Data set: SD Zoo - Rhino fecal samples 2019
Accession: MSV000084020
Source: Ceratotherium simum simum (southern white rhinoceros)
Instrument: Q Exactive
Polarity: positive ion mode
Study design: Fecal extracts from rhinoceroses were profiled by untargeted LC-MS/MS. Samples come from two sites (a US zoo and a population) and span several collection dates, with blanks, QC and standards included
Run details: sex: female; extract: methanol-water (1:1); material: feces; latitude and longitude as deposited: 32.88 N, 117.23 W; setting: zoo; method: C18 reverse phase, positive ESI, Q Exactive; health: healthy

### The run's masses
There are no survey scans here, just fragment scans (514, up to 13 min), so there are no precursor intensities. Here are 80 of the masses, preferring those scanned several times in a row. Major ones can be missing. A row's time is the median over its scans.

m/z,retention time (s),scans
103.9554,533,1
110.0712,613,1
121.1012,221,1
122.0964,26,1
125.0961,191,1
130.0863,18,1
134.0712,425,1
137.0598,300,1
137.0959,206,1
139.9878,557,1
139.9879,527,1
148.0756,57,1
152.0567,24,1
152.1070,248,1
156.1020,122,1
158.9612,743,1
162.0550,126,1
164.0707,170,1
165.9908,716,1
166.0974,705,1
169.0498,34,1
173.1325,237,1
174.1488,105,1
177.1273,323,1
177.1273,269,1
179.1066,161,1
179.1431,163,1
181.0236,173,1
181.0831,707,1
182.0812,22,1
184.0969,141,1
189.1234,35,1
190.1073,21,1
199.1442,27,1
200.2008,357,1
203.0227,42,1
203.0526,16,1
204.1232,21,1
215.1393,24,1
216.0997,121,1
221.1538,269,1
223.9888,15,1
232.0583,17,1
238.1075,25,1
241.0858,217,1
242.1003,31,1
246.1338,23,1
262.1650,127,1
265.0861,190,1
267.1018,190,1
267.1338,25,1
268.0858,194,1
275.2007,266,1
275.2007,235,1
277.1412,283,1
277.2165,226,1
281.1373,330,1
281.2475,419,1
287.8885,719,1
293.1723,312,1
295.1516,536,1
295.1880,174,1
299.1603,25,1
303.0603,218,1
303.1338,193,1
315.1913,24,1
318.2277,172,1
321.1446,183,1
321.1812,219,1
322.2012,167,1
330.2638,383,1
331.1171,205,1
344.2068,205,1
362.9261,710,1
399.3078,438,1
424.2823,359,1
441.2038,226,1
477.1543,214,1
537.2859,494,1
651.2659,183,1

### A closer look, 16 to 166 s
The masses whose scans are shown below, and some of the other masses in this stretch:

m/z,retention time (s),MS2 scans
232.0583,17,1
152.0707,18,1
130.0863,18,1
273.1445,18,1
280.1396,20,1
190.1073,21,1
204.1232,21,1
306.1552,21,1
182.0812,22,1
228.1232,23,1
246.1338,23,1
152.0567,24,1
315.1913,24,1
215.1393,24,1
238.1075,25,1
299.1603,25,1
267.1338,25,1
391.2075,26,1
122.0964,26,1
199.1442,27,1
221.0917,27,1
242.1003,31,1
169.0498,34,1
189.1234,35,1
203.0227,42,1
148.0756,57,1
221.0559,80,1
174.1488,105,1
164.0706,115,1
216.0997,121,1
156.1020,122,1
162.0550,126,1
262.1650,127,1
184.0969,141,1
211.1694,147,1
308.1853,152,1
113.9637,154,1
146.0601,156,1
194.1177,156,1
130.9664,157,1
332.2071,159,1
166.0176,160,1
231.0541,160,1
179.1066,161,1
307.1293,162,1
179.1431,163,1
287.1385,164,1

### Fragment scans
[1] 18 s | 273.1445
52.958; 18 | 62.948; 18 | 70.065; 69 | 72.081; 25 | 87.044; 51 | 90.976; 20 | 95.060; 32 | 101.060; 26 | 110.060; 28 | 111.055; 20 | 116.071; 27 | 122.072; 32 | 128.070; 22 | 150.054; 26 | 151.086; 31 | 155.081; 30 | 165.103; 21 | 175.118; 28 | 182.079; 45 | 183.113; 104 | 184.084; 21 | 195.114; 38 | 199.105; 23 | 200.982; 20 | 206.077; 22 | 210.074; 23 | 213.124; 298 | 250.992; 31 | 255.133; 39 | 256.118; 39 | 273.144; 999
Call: Likely formula C12H20N2O5 ([M+H]+, ion C12H21N2O5+).
Peak formulas, by exact mass:
  70.065 = C4H8N+
  72.081 = C4H10N+
  87.044 = C4H7O2+
  95.060 = C5H7N2+
  101.060 = C5H9O2+
  110.060 = C6H8NO+
  111.055 = C5H7N2O+
  116.071 = C5H10NO2+
  128.070 = C6H10NO2+
  151.086 = C8H11N2O+
  155.081 = C7H11N2O2+
  165.103 = C9H13N2O+
  183.113 = C9H15N2O2+ (C3H6O3 lost)
  213.124 = C10H17N2O3+ (C2H4O2 lost)
  255.133 = C12H19N2O4+ (H2O lost)
  256.118 = C12H18NO5+ (NH3 lost)
  273.144 = C12H21N2O5+ precursor
Candidates for C12H20N2O5 [M+H]+, with the chance of each:
  CCNC1=C(OC)C(=NCC(=O)O)CC(O)(CO)C1: 24%
  COC1=C(NCCCC(=O)O)CC(O)(CO)CC1=N (in silico): 14%
  other: 62%

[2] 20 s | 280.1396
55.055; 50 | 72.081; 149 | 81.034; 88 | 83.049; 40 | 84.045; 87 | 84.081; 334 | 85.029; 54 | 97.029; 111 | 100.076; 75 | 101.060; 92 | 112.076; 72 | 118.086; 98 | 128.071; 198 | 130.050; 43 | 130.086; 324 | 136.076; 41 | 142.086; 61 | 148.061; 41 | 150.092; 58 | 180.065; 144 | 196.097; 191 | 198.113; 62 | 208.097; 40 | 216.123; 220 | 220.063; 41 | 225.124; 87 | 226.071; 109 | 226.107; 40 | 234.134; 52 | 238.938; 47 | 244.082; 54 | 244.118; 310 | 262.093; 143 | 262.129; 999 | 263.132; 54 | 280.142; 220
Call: Likely formula C11H21NO7 ([M+H]+, ion C11H22NO7+).
Peak formulas, by exact mass:
  55.055 = C4H7+
  72.081 = C4H10N+
  81.034 = C5H5O+
  83.049 = C5H7O+
  84.045 = C4H6NO+
  84.081 = C5H10N+
  85.029 = C4H5O2+
  97.029 = C5H5O2+
  100.076 = C5H10NO+
  101.060 = C5H9O2+
  112.076 = C6H10NO+
  118.086 = C5H12NO2+
  128.071 = C6H10NO2+
  130.050 = C5H8NO3+
  130.086 = C6H12NO2+
  136.076 = C8H10NO+
  142.086 = C7H12NO2+
  148.061 = C5H10NO4+
  150.092 = C9H12NO+
  180.065 = C9H10NO3+
  196.097 = C10H14NO3+
  198.113 = C10H16NO3+
  216.123 = C10H18NO4+ (CH2O2 + H2O lost)
  226.107 = C11H16NO4+ (3 H2O lost)
  234.134 = C10H20NO5+ (CH2O2 lost)
  244.118 = C11H18NO5+ (2 H2O lost)
  262.129 = C11H20NO6+ (H2O lost)
  280.142 = C11H22NO7+ precursor
Candidates for C11H21NO7 [M+H]+, with the chance of each:
  CC(C)C(NCC(=O)C(O)C(O)C(O)CO)C(=O)O: 14%
  N-(1-Deoxy-1-fructosyl)valine, CC(C)C(NCC1(O)OC(CO)C(O)C1O)C(=O)O: 11%
  N-(1-deoxy-fructopyranos-1-yl)-valine betaine, CC(C)C(NCC1(O)OCC(O)C(O)C1O)C(=O)O: 9%
  other: 66%

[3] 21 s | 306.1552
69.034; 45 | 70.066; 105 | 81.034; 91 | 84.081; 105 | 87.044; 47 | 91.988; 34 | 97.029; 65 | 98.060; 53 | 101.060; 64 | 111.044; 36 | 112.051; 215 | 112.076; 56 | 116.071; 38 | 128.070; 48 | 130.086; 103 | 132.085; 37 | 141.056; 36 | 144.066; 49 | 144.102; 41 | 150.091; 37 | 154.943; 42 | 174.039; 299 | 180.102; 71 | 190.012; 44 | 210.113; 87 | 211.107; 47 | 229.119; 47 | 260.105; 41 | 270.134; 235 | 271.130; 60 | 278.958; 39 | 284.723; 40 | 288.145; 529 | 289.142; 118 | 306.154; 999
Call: Ion formula C13H24NO7+; adduct and structure open.
Peak formulas, by exact mass:
  69.034 = C4H5O+
  70.066 = C4H8N+
  81.034 = C5H5O+
  84.081 = C5H10N+
  87.044 = C4H7O2+
  97.029 = C5H5O2+
  98.060 = C5H8NO+
  101.060 = C5H9O2+
  111.044 = C6H7O2+
  112.076 = C6H10NO+
  116.071 = C5H10NO2+
  128.070 = C6H10NO2+
  130.086 = C6H12NO2+
  141.056 = C7H9O3+
  144.066 = C6H10NO3+
  144.102 = C7H14NO2+
  150.091 = C9H12NO+
  180.102 = C10H14NO2+
  210.113 = C11H16NO3+
  270.134 = C13H20NO5+ (2 H2O lost)
  288.145 = C13H22NO6+ (H2O lost)
  306.154 = C13H24NO7+ precursor

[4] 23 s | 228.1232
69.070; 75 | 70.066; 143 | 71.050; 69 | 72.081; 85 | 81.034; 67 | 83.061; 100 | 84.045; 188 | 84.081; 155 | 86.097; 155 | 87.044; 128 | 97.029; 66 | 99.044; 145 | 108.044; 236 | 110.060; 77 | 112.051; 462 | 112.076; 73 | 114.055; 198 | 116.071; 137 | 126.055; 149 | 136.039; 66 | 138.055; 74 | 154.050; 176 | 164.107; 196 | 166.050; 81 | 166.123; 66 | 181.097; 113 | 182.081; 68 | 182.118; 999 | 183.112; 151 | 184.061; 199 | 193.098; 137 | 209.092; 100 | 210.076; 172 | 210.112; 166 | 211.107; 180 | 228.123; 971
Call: Ion formula C11H18NO4+; adduct and structure open.
Peak formulas, by exact mass:
  69.070 = C5H9+
  70.066 = C4H8N+
  71.050 = C4H7O+
  72.081 = C4H10N+
  81.034 = C5H5O+
  84.045 = C4H6NO+
  84.081 = C5H10N+
  86.097 = C5H12N+
  87.044 = C4H7O2+
  97.029 = C5H5O2+
  99.044 = C5H7O2+
  108.044 = C6H6NO+
  110.060 = C6H8NO+
  112.076 = C6H10NO+
  114.055 = C5H8NO2+
  116.071 = C5H10NO2+
  126.055 = C6H8NO2+
  138.055 = C7H8NO2+ (C4H10O2 lost)
  154.050 = C7H8NO3+ (C4H10O lost)
  164.107 = C10H14NO+ (CH2O2 + H2O lost)
  166.050 = C8H8NO3+
  166.123 = C10H16NO+ (CH2O3 lost)
  182.081 = C9H12NO3+ (C2H6O lost)
  182.118 = C10H16NO2+ (CH2O2 lost)
  184.061 = C8H10NO4+ (C3H8 lost)
  210.112 = C11H16NO3+ (H2O lost)
  228.123 = C11H18NO4+ precursor
Candidates for C11H17NO4 [M+H]+, with the chance of each:
  CCC(C)C(NC(=O)C=CC(C)=O)C(=O)O (in silico): 12%
  other: 88%

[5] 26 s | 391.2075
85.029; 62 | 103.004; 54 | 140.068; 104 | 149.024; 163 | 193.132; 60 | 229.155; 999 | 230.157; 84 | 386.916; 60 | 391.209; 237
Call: Losses from the precursor: C6H10O5 to 229.155. Low-mass fragments fit 85.029 C4H5O2+. Formula candidates: C17H31N2O8+ 0.30. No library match.

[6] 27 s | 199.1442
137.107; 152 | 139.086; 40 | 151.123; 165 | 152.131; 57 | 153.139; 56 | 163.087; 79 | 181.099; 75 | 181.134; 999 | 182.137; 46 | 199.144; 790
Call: Ion formula C10H19N2O2+; adduct and structure open.
Peak formulas, by exact mass:
  137.107 = C8H13N2+ (C2H6O2 lost)
  151.123 = C9H15N2+ (CH4O2 lost)
  153.139 = C9H17N2+ (CH2O2 lost)
  181.134 = C10H17N2O+ (H2O lost)
  199.144 = C10H19N2O2+ precursor

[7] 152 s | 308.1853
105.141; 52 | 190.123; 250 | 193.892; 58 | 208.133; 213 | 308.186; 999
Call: Likely formula C17H25NO4 ([M+H]+, ion C17H26NO4+).
Peak formulas, by exact mass:
  190.123 = C12H16NO+
  208.133 = C12H18NO2+
  308.186 = C17H26NO4+ precursor
Candidates for C17H25NO4 [M+H]+, with the chance of each:
  CC(C)(C)OC(=O)N1CC(OCc2ccccc2)CC1CO: 24%
  other: 76%

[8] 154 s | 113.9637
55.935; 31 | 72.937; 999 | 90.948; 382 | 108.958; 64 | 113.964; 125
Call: Reads as iron adduct ion (FeC2H4NO+).

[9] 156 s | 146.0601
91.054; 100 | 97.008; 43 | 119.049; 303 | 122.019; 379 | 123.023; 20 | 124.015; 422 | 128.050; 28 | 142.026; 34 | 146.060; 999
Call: Ion formula C9H8NO+; adduct and structure open.

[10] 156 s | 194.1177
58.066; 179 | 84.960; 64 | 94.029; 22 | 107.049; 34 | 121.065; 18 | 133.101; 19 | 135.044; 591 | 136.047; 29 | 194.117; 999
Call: Tentatively (4-carboxyphenyl)methyl-trimethylazanium, C[N+](C)(C)Cc1ccc(C(=O)O)cc1 (C11H16NO2, [M]+).
Peak formulas, by exact mass:
  58.066 = C3H8N+
  107.049 = C7H7O+ (C4H9NO lost)
  135.044 = C8H7O2+ (C3H9N lost)
  194.117 = C11H16NO2+ precursor
Candidates for C11H16NO2 [M]+, with the chance of each:
  (4-carboxyphenyl)methyl-trimethylazanium, C[N+](C)(C)Cc1ccc(C(=O)O)cc1: 56%
  (3-carboxyphenyl)methyl-trimethylazanium, C[N+](C)(C)Cc1cccc(C(=O)O)c1: 6%
  other: 38%

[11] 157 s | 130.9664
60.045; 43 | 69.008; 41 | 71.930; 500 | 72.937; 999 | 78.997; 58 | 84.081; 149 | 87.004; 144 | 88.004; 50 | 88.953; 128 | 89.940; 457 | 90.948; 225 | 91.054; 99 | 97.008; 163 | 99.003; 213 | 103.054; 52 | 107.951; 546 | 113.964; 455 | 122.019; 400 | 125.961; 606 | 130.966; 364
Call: Reads as iron adduct ion (FeC2H5NO2+).

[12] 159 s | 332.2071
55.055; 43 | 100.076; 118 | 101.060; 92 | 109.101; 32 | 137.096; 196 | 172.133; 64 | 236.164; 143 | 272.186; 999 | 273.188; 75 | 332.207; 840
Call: Likely formula C16H29NO6 ([M+H]+, ion C16H30NO6+).
Peak formulas, by exact mass:
  55.055 = C4H7+
  100.076 = C5H10NO+
  101.060 = C5H9O2+
  137.096 = C9H13O+
  172.133 = C9H18NO2+
  236.164 = C14H22NO2+
  272.186 = C14H26NO4+ (C2H4O2 lost)
  332.207 = C16H30NO6+ precursor

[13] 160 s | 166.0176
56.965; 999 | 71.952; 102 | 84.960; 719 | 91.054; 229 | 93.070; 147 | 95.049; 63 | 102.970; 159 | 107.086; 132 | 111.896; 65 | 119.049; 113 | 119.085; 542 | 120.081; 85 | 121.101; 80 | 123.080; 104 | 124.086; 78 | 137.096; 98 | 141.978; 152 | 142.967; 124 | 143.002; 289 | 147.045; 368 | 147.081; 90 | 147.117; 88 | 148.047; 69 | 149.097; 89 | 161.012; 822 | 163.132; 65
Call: Reads as calcium adduct ion (CaC6H8NO2+).

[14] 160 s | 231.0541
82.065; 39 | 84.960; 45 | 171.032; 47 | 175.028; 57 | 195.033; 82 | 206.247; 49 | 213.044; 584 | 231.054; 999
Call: Reads as metal adduct ion.

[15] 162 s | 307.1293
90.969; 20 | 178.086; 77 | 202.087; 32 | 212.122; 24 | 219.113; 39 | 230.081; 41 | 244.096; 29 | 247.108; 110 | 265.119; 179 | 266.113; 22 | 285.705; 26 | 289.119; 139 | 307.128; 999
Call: Likely formula C15H18N2O5 ([M+H]+, ion C15H19N2O5+).
Peak formulas, by exact mass:
  178.086 = C10H12NO2+
  202.087 = C12H12NO2+
  219.113 = C12H15N2O2+ (C3H4O3 lost)
  230.081 = C13H12NO3+ (C2H7NO2 lost)
  247.108 = C13H15N2O3+ (C2H4O2 lost)
  265.119 = C13H17N2O4+ (C2H2O lost)
  289.119 = C15H17N2O4+ (H2O lost)
  307.128 = C15H19N2O5+ precursor

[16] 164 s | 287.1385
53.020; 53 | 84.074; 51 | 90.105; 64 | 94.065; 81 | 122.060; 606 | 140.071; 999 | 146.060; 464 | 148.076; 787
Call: Likely formula C16H18N2O3 ([M+H]+, ion C16H19N2O3+).
Peak formulas, by exact mass:
  94.065 = C6H8N+
  122.060 = C7H8NO+
  140.071 = C7H10NO2+
  146.060 = C9H8NO+
  148.076 = C9H10NO+

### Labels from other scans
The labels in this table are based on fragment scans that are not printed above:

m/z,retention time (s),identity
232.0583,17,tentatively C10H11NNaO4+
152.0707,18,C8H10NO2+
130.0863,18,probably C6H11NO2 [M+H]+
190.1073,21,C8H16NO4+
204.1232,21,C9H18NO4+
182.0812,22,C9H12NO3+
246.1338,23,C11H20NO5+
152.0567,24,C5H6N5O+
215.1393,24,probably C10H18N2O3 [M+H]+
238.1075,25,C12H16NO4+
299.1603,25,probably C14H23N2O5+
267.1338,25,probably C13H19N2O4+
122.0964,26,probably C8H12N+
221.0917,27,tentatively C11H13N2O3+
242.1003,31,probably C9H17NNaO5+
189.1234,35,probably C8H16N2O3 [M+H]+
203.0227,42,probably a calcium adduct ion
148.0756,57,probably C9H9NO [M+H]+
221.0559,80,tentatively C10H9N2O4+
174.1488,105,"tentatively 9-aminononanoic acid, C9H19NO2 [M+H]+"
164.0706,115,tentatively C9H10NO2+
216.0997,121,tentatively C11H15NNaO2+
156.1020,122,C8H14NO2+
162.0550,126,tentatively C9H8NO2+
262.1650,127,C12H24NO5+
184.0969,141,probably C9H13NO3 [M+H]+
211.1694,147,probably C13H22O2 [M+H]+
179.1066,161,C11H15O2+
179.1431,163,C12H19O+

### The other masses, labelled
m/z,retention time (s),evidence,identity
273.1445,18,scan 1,probably C12H20N2O5 [M+H]+
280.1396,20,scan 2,probably C11H21NO7 [M+H]+
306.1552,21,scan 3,C13H24NO7+
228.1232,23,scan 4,C11H18NO4+
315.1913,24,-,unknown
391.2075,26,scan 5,unknown
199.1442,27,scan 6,C10H19N2O2+
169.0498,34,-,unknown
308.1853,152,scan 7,probably C17H25NO4 [M+H]+
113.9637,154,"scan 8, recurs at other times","probably an iron adduct ion (perhaps background, or a peak's tail)"
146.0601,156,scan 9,probably C9H8NO+
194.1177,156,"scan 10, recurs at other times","tentatively (4-carboxyphenyl)methyl-trimethylazanium, C11H16NO2 [M]+, usually a lab contaminant (perhaps background, or a peak's tail)"
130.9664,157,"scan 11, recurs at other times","probably an iron adduct ion (perhaps background, or a peak's tail)"
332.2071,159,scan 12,probably C16H29NO6 [M+H]+
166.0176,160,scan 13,probably a calcium adduct ion
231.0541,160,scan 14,probably a metal adduct ion
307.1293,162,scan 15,probably C15H18N2O5 [M+H]+
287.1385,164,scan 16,probably C16H18N2O3 [M+H]+